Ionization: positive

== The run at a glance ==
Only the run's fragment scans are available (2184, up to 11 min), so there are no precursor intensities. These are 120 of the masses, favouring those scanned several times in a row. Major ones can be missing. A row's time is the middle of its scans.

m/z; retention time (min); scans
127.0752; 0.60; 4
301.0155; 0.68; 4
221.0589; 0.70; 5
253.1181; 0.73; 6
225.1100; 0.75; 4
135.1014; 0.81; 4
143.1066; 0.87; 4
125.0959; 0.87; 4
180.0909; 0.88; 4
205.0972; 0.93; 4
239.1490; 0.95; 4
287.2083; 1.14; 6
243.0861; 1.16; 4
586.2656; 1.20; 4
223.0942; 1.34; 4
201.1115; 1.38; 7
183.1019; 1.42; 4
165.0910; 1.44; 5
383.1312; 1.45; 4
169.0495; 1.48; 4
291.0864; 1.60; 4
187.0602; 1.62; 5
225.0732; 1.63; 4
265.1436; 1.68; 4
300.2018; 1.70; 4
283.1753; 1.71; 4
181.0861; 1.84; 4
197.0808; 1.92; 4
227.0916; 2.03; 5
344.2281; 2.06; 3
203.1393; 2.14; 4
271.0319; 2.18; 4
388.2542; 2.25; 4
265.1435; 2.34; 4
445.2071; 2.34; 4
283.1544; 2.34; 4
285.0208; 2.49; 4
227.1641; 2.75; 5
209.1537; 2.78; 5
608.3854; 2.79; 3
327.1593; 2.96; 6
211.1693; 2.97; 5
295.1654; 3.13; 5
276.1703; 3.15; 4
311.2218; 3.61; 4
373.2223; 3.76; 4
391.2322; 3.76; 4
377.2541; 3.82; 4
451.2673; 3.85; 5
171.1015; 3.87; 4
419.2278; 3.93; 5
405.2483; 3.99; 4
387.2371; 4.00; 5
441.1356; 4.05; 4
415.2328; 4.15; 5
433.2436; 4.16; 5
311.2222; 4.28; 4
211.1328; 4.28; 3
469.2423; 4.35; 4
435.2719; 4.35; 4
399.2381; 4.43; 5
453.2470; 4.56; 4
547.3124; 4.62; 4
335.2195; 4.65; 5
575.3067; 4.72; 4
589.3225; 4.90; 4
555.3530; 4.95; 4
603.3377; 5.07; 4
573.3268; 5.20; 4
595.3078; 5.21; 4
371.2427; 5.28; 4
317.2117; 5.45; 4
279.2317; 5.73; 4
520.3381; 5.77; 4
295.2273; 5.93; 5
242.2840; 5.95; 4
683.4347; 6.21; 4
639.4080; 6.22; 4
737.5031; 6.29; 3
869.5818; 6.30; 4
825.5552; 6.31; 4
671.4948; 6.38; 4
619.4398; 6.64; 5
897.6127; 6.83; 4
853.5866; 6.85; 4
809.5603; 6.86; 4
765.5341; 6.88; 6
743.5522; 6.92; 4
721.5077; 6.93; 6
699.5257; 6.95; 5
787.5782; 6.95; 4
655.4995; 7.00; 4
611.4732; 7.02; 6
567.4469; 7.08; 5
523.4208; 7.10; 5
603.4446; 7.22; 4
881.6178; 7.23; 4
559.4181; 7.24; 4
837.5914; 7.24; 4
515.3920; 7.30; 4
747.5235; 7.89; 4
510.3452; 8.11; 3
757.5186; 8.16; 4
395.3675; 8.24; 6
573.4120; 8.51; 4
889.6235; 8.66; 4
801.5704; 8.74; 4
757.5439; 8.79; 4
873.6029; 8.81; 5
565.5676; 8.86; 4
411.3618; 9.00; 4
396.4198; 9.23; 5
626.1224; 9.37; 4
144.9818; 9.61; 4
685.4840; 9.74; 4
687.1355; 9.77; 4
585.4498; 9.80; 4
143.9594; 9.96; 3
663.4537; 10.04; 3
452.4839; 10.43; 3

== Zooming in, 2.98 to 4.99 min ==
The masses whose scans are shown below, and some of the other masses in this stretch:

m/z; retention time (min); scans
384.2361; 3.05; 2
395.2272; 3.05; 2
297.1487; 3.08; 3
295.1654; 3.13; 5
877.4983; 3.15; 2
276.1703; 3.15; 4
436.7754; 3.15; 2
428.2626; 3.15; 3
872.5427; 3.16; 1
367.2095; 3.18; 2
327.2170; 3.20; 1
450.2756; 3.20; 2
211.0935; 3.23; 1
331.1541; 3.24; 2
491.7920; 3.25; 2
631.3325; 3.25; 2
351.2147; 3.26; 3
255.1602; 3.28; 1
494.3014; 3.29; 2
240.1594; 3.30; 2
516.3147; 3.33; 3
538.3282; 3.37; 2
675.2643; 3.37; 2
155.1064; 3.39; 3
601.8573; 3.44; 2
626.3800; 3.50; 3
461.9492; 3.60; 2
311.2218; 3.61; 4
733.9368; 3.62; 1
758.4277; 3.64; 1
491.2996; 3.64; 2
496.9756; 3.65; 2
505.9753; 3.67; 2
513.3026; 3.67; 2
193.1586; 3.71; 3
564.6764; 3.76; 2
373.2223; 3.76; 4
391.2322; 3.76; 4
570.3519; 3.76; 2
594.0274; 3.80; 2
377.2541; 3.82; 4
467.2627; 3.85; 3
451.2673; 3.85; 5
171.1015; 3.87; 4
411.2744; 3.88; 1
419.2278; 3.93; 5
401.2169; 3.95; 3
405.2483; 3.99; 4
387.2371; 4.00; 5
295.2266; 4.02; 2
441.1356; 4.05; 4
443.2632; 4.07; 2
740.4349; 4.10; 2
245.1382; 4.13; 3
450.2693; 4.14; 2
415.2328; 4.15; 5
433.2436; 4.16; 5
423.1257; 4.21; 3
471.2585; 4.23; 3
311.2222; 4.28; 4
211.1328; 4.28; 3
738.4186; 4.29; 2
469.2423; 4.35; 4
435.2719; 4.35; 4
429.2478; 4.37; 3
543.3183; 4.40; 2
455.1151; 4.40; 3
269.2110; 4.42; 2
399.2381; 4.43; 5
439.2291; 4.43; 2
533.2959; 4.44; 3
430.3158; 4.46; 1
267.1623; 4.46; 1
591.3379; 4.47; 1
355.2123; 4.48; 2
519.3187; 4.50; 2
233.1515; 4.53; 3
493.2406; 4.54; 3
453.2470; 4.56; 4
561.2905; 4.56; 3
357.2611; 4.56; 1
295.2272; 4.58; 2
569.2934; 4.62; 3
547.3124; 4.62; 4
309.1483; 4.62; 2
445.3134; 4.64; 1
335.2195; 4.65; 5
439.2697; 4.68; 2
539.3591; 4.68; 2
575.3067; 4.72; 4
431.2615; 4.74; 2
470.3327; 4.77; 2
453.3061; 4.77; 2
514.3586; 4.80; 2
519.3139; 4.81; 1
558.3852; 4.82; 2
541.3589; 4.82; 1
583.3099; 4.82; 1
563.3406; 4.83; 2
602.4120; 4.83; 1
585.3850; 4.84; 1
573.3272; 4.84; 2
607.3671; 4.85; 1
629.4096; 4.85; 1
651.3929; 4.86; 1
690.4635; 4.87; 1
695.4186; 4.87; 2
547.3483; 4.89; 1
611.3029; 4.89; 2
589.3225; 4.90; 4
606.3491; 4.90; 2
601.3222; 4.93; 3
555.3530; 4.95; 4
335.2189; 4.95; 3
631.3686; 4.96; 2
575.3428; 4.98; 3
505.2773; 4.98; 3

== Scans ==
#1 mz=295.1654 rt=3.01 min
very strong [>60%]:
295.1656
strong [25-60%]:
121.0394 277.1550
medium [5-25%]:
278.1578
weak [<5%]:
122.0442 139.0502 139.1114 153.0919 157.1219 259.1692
C15H23N2O4+; most likely C15H22N2O4 as [M+H]+. No structure assigned. This scan alone may not settle the call. Estimated probability 0.75.
Annotated peaks: 295.1656 C15H23N2O4+ (precursor); 277.1550 C15H21N2O3+ (loss of H2O); 157.1219 C9H17O2+; 139.1114 C9H15O+; 139.0502 C6H7N2O2+; 121.0394 C6H5N2O+

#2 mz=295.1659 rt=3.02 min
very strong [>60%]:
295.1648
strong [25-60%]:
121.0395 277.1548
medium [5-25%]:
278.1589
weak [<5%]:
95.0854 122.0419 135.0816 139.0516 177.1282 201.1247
C15H23N2O4+; most likely C15H22N2O4 as [M+H]+. No structure assigned. This scan alone may not settle the call. Estimated probability 0.75.
Annotated peaks: 295.1648 C15H23N2O4+ (precursor); 277.1548 C15H21N2O3+ (loss of H2O); 177.1282 C12H17O+; 121.0395 C6H5N2O+; 95.0854 C7H11+

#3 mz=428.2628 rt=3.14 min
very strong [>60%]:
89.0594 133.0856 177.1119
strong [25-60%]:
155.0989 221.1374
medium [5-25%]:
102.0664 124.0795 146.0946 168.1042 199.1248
Best ion formula, uncertain: C22H38NO7+. This scan alone may not settle the call. Estimated probability 0.80.
Annotated peaks: 221.1374 C10H21O5+; 177.1119 C8H17O4+; 133.0856 C6H13O3+; 89.0594 C4H9O2+

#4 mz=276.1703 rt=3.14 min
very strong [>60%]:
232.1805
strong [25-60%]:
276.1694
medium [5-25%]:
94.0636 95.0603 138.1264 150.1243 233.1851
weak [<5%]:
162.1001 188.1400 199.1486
Best ion formula, uncertain: C15H22N3O2+. This scan alone may not settle the call. Estimated probability 0.72.
Annotated peaks: 276.1694 C15H22N3O2+ (precursor); 232.1805 C14H22N3+ (loss of CO2); 188.1400 C8H18N3O2+ (loss of C7H4); 150.1243 C5H16N3O2+; 95.0603 C5H7N2+

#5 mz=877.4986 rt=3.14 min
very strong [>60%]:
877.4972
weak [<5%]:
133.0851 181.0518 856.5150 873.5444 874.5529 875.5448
Best ion formula, uncertain: C38H78NaO20+. Another ion of the same compound would help confirm this.

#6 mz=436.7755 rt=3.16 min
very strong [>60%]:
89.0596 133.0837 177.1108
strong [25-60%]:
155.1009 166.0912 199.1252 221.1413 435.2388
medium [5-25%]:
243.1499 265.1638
Fragments with one fitting formula: 89.0596 C4H9O2+. No formula scored well. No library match.

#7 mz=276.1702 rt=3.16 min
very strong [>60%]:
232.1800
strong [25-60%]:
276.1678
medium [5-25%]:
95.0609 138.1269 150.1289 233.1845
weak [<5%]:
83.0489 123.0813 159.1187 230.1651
Best ion formula, uncertain: C15H22N3O2+. This scan alone may not settle the call. Estimated probability 0.72.
Annotated peaks: 276.1678 C15H22N3O2+ (precursor); 232.1800 C14H22N3+ (loss of CO2); 138.1269 C9H16N+; 95.0609 C5H7N2+

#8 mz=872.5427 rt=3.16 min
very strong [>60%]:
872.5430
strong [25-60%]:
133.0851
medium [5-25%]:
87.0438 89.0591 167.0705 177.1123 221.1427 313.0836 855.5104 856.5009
Likely OCCOCCOCCOCCOCCOCCOCCOCCOCCOCCOCCOCCOCCOCCOCCOCCOCCOCCOCCO (C38H78O20, [M+NH4]+).

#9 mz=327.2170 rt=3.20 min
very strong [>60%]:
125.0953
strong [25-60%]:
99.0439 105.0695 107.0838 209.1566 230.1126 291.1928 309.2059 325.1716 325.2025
Best ion formula, uncertain: C18H31O5+.

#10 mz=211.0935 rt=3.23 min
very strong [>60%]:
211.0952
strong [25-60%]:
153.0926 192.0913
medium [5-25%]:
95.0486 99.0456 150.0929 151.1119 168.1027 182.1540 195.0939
Best ion formula, uncertain: C9H16NaO4+. Possibly formed in the source.

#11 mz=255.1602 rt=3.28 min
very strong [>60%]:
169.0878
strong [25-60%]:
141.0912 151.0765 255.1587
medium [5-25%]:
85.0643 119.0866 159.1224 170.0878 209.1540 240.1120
Precursor loses CH2O2 to 209.1540. Fragments with one fitting formula: 141.0912 C8H13O2+, 85.0643 C5H9O+. No formula scored well. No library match.

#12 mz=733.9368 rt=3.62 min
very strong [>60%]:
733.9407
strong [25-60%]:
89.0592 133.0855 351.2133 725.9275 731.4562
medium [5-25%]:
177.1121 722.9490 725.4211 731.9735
Fragments with one fitting formula: 133.0855 C6H13O3+, 89.0592 C4H9O2+. No formula scored well. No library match.

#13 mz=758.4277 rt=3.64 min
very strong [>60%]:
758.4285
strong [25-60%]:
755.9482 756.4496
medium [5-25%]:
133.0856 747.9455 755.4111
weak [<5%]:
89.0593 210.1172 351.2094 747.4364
Fragments with one fitting formula: 133.0856 C6H13O3+, 89.0593 C4H9O2+. No formula scored well. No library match.

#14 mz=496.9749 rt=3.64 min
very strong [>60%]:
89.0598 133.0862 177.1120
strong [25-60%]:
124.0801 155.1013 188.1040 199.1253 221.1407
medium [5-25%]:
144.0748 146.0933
Fragments with one fitting formula: 133.0862 C6H13O3+, 89.0598 C4H9O2+. No formula scored well. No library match.

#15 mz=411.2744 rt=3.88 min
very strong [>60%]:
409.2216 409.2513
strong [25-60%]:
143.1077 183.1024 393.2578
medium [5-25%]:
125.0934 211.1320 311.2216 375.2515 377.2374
No formula scored well. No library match.

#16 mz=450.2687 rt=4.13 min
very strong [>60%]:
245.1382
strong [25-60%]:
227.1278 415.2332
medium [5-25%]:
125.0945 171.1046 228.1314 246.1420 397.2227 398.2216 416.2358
Best ion formula, uncertain: C21H40NO9+.
Annotated peaks: 415.2332 C21H35O8+ (loss of H2O + NH3); 397.2227 C21H33O7+ (loss of 2 H2O + NH3); 245.1382 C12H21O5+; 227.1278 C12H19O4+; 171.1046 C12H13N+•

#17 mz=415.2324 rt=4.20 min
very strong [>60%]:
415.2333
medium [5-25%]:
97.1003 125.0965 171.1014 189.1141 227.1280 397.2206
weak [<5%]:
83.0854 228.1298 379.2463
The ion is C21H35O8+. Possibly formed in the source. Estimated probability 0.96.
Annotated peaks: 415.2333 C21H35O8+ (precursor); 397.2206 C21H33O7+ (loss of H2O); 227.1280 C12H19O4+; 171.1014 C9H15O3+; 125.0965 C8H13O+; 97.1003 C7H13+; 83.0854 C6H11+

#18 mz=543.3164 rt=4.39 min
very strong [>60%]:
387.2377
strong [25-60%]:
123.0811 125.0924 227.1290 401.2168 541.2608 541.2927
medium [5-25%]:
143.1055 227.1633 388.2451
Best ion formula, uncertain: C28H47O10+. Another ion of the same compound would help confirm this.

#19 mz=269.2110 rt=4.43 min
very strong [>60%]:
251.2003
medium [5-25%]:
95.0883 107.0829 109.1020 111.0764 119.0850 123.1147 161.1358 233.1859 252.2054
The ion is C16H29O3+. Estimated probability 0.96.
Annotated peaks: 251.2003 C16H27O2+ (loss of H2O); 119.0850 C9H11+; 109.1020 C8H13+

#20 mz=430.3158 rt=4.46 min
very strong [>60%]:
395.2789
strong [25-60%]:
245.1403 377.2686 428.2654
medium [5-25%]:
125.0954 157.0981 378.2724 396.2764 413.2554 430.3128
Best ion formula, uncertain: C23H44NO6+. Estimated probability 0.58.
Annotated peaks: 430.3128 C23H44NO6+ (precursor); 395.2789 C23H39O5+ (loss of H2O + NH3); 377.2686 C23H37O4+ (loss of 2 H2O + NH3); 125.0954 C8H13O+

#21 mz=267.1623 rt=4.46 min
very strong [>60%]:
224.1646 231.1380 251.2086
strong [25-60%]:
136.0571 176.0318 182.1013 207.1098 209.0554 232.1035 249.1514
Precursor loses H2O to 249.1514. No formula scored well. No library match.

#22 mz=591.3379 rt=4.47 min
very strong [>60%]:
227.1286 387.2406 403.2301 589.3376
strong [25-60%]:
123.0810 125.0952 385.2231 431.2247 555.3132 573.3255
Precursor loses H2O to 573.3255. No formula scored well. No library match.

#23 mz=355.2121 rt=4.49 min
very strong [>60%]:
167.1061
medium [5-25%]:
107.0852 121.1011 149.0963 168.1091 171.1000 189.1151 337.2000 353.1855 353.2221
Best ion formula, uncertain: C19H31O6+. This scan alone may not settle the call. Estimated probability 0.87.
Annotated peaks: 337.2000 C19H29O5+ (loss of H2O); 167.1061 C10H15O2+; 149.0963 C10H13O+; 121.1011 C9H13+; 107.0852 C8H11+

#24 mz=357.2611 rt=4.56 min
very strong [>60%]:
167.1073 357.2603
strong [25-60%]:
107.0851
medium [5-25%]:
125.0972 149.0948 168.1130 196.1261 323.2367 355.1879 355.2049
Fragments with one fitting formula: 107.0851 C8H11+. No formula scored well. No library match.

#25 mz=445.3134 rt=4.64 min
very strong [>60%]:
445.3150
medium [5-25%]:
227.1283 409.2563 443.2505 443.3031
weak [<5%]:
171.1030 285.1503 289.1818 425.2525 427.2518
No formula scored well. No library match.

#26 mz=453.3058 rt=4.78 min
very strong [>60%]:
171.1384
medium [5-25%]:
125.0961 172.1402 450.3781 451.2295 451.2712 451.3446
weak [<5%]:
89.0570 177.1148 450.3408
The ion is C22H45O9+. Another ion of the same compound would help confirm this. Estimated probability 0.93.
Annotated peaks: 171.1384 C10H19O2+; 125.0961 C8H13O+

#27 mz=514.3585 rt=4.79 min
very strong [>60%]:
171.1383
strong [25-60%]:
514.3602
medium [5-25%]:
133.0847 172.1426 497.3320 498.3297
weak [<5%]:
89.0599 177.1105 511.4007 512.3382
Best ion formula, uncertain: C24H52NO10+. Another ion of the same compound would help confirm this. Estimated probability 0.73.
Annotated peaks: 514.3602 C24H52NO10+ (precursor); 497.3320 C24H49O10+ (loss of NH3); 171.1383 C10H19O2+; 89.0599 C4H9O2+

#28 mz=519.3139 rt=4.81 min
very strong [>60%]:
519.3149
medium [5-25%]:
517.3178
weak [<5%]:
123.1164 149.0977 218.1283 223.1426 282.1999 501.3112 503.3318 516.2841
Best ion formula, uncertain: C24H48NaO10+. Another ion of the same compound would help confirm this.

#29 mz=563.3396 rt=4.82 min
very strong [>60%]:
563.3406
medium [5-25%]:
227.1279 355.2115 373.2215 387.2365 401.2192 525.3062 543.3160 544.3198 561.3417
The ion is C26H52NaO11+. Another ion of the same compound would help confirm this.

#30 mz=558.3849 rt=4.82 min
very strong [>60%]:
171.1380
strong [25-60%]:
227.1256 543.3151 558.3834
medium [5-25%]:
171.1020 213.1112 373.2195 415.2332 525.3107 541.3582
Tentatively CCCCCCCC(=O)OCCOCCOCCOCCOCCOCCOCCOCCOCCO or a related isomer (C26H52O11, [M+NH4]+).

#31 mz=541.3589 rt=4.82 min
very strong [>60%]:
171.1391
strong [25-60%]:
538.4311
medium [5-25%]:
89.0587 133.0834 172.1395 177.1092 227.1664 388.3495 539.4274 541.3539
Comes out with scan 30, and together they fit one molecule, C26H52O11, as [M+NH4]+ there and [M+H]+ here. So this ion is probably C26H53O11+.

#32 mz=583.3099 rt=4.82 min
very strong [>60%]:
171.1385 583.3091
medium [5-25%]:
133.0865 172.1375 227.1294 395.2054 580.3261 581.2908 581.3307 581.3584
Best ion formula, uncertain: C28H48NaO11+.
Annotated peaks: 583.3091 C28H48NaO11+ (precursor); 395.2054 C21H31O7+; 171.1385 C10H19O2+; 133.0865 C6H13O3+

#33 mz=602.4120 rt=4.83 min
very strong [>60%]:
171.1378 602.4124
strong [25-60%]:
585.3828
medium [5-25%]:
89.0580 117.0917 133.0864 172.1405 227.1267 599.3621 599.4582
Best ion formula, uncertain: C28H60NO12+. This scan alone may not settle the call. Estimated probability 0.79.
Annotated peaks: 602.4124 C28H60NO12+ (precursor); 585.3828 C28H57O12+ (loss of NH3); 227.1267 C12H19O4+; 171.1378 C10H19O2+; 133.0864 C6H13O3+; 117.0917 C6H13O2+

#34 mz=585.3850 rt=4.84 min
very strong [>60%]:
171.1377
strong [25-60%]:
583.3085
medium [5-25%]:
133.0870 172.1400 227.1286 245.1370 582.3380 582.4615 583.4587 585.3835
Best ion formula, uncertain: C28H57O12+. Estimated probability 0.60.
Annotated peaks: 585.3835 C28H57O12+ (precursor); 171.1377 C10H19O2+

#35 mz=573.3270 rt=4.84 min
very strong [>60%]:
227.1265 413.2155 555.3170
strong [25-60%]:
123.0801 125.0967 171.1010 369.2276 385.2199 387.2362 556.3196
Best ion formula, uncertain: C29H49O11+. Another ion of the same compound would help confirm this. Estimated probability 0.72.
Annotated peaks: 555.3170 C29H47O10+ (loss of H2O); 413.2155 C21H33O8+; 387.2362 C20H35O7+; 369.2276 C20H33O6+; 227.1265 C12H19O4+; 171.1010 C9H15O3+; 125.0967 C8H13O+; 123.0801 C8H11O+

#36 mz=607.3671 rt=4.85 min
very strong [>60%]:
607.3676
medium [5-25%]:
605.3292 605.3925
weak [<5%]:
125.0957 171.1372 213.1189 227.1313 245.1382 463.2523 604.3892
Best ion formula, uncertain: C28H56NaO12+. Another ion of the same compound would help confirm this.

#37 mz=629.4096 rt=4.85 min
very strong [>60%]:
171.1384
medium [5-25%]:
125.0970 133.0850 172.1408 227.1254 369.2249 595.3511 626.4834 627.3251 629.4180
Best ion formula, uncertain: C30H61O13+. This scan alone may not settle the call.

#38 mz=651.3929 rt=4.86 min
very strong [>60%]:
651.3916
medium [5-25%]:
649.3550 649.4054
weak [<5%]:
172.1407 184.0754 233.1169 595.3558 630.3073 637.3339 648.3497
Best ion formula, uncertain: C36H59O8S+. This scan alone may not settle the call.

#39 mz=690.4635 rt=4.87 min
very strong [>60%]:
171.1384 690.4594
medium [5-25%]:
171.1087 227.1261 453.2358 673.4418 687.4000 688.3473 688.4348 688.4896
Best ion formula, uncertain: C32H68NO14+.

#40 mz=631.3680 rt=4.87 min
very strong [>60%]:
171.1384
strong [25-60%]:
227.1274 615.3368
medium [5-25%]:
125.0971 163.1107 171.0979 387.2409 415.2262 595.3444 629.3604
Best ion formula, uncertain: C32H55O12+. This scan alone may not settle the call.

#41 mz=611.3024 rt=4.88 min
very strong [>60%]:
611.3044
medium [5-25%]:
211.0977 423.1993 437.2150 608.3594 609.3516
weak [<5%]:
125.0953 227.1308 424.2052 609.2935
The ion is C29H48NaO12+. This scan alone may not settle the call.

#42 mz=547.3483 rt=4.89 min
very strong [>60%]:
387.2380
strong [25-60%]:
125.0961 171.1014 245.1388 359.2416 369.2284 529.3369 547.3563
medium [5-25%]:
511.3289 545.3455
Best ion formula, uncertain: C28H51O10+.
Annotated peaks: 529.3369 C28H49O9+ (loss of H2O); 387.2380 C20H35O7+; 359.2416 C19H35O6+; 245.1388 C12H21O5+; 171.1014 C9H15O3+; 125.0961 C8H13O+

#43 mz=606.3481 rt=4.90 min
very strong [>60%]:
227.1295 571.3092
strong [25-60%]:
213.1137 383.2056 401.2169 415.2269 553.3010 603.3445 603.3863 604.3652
The ion is C29H52NO12+. Estimated probability 0.98. Class: Glycerolipids.
Annotated peaks: 571.3092 C29H47O11+ (loss of H2O + NH3); 553.3010 C29H45O10+ (loss of 2 H2O + NH3); 401.2169 C20H33O8+; 383.2056 C20H31O7+; 227.1295 C15H17NO+•; 213.1137 C14H15NO+•

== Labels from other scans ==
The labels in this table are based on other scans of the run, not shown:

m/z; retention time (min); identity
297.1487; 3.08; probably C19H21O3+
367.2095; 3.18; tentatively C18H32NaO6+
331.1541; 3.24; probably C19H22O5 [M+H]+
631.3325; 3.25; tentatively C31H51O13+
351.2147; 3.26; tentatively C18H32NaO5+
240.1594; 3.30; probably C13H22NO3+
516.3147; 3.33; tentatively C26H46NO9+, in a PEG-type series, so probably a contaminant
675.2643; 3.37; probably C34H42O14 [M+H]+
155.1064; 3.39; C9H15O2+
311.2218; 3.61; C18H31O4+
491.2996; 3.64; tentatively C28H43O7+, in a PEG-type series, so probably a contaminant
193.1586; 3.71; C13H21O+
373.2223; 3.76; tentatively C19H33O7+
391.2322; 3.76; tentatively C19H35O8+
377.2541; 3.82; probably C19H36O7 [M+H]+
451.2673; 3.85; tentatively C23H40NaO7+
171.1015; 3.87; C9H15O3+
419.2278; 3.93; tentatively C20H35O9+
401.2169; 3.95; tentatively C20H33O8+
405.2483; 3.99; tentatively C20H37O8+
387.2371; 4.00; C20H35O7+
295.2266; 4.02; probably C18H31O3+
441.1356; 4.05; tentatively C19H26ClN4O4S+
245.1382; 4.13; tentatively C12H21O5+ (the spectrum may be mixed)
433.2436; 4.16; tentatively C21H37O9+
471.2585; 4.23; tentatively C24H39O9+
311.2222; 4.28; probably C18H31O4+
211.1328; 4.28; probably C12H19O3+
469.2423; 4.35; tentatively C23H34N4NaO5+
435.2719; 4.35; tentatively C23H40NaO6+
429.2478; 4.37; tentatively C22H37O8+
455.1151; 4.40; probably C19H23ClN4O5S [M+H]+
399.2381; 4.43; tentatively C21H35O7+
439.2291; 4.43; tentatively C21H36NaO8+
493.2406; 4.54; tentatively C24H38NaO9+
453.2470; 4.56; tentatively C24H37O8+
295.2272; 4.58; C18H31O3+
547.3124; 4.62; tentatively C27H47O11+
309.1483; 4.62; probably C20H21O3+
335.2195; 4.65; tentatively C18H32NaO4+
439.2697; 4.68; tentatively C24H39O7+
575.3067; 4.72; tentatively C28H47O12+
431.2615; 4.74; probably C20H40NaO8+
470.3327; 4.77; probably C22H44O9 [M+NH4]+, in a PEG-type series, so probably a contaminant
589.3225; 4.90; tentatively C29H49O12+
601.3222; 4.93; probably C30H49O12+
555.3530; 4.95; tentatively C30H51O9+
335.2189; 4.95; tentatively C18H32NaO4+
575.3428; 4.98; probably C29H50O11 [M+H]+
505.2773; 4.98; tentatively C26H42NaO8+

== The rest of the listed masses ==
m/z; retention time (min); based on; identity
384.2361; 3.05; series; probably a PEG-type polymer or detergent, in a series with steps of C2H4O
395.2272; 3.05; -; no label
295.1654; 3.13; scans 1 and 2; probably C15H22N2O4 [M+H]+
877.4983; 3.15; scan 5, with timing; probably [M+Na]+ of the molecule that gives 872.5427 (C38H78O20), usually a lab contaminant
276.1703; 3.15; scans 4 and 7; tentatively C15H22N3O2+
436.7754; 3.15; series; probably a PEG-type polymer or detergent, in a series with steps of C2H4O
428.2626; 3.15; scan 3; tentatively C22H38NO7+, in a PEG-type series, so probably a contaminant
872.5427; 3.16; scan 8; likely OCCOCCOCCOCCOCCOCCOCCOCCOCCOCCOCCOCCOCCOCCOCCOCCOCCOCCOCCO, C38H78O20 [M+NH4]+, usually a lab contaminant
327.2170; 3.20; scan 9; tentatively C18H31O5+
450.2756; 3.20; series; probably a PEG-type polymer or detergent, in a series with steps of C2H4O
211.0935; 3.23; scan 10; tentatively C9H16NaO4+
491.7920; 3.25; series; probably a PEG-type polymer or detergent, in a series with steps of C2H4O
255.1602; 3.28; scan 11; no label
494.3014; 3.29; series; probably a PEG-type polymer or detergent, in a series with steps of C2H4O
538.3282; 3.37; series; probably a PEG-type polymer or detergent, in a series with steps of C2H4O
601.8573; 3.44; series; probably a PEG-type polymer or detergent, in a series with steps of C2H4O
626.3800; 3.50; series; probably a PEG-type polymer or detergent, in a series with steps of C2H4O
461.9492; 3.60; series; probably a PEG-type polymer or detergent, in a series with steps of C2H4O
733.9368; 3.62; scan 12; no label
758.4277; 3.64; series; probably a PEG-type polymer or detergent, in a series with steps of C2H4O
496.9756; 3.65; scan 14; no label
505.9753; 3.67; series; probably a PEG-type polymer or detergent, in a series with steps of C2H4O
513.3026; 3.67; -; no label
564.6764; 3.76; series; probably a PEG-type polymer or detergent, in a series with steps of C2H4O
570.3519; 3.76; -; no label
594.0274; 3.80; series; probably a PEG-type polymer or detergent, in a series with steps of C2H4O
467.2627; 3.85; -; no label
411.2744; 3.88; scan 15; no label
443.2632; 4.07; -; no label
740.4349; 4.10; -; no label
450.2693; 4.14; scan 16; tentatively C21H40NO9+
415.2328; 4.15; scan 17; C21H35O8+
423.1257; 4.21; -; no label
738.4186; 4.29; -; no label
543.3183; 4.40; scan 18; tentatively C28H47O10+
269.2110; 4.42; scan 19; C16H29O3+
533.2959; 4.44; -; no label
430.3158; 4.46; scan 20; tentatively C23H44NO6+
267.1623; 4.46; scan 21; no label
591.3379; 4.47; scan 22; no label
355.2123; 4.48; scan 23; tentatively C19H31O6+
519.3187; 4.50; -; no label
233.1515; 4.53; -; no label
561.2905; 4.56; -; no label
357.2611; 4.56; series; probably a PEG-type polymer or detergent, in a series with steps of C2H4O
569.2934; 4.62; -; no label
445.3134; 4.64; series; probably a PEG-type polymer or detergent, in a series with steps of C2H4O
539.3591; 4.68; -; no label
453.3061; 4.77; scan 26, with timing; probably [M+H]+ of the molecule that gives 470.3327 (C22H44O9), in a PEG-type series, so probably a contaminant
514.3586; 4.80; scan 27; tentatively C24H52NO10+, in a PEG-type series, so probably a contaminant
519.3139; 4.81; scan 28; tentatively C24H48NaO10+, in a PEG-type series, so probably a contaminant
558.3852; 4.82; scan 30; tentatively CCCCCCCC(=O)OCCOCCOCCOCCOCCOCCOCCOCCOCCO or an isomer, C26H52O11 [M+NH4]+, usually a lab contaminant
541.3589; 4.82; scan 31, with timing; probably [M+H]+ of the molecule that gives 558.3852 (tentatively CCCCCCCC(=O)OCCOCCOCCOCCOCCOCCOCCOCCOCCO or an isomer), usually a lab contaminant
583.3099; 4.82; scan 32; tentatively C28H48NaO11+
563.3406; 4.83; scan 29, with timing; probably [M+Na]+ of the molecule that gives 558.3852 (tentatively CCCCCCCC(=O)OCCOCCOCCOCCOCCOCCOCCOCCOCCO or an isomer), usually a lab contaminant
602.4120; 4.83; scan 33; tentatively C28H60NO12+, in a PEG-type series, so probably a contaminant
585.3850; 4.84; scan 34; tentatively C28H57O12+
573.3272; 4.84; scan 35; tentatively C29H49O11+
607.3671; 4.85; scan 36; tentatively C28H56NaO12+, in a PEG-type series, so probably a contaminant
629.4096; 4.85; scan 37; tentatively C30H61O13+
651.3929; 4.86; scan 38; tentatively C36H59O8S+, in a PEG-type series, so probably a contaminant
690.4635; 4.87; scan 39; tentatively C32H68NO14+
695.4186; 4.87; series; probably a PEG-type polymer or detergent, in a series with steps of C2H4O
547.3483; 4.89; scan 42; tentatively C28H51O10+
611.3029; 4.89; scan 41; probably C29H48NaO12+
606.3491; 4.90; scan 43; C29H52NO12+
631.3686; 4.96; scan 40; tentatively C32H55O12+

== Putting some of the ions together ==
- At 3.16 min, 2 masses probably come from one molecule, likely OCCOCCOCCOCCOCCOCCOCCOCCOCCOCCOCCOCCOCCOCCOCCOCCOCCOCCOCCO (C38H78O20), usually a lab contaminant: 872.5427 [M+NH4]+ and 877.4983 [M+Na]+.
- At 4.77 min, 2 masses probably come from one molecule, C22H44O9, in a PEG-type series, so probably a contaminant: 470.3327 [M+NH4]+ and 453.3061 [M+H]+.
- At 4.82 min, 3 masses probably come from one molecule, tentatively CCCCCCCC(=O)OCCOCCOCCOCCOCCOCCOCCOCCOCCO or an isomer (C26H52O11), usually a lab contaminant: 558.3852 [M+NH4]+, 541.3589 [M+H]+ and 563.3406 [M+Na]+.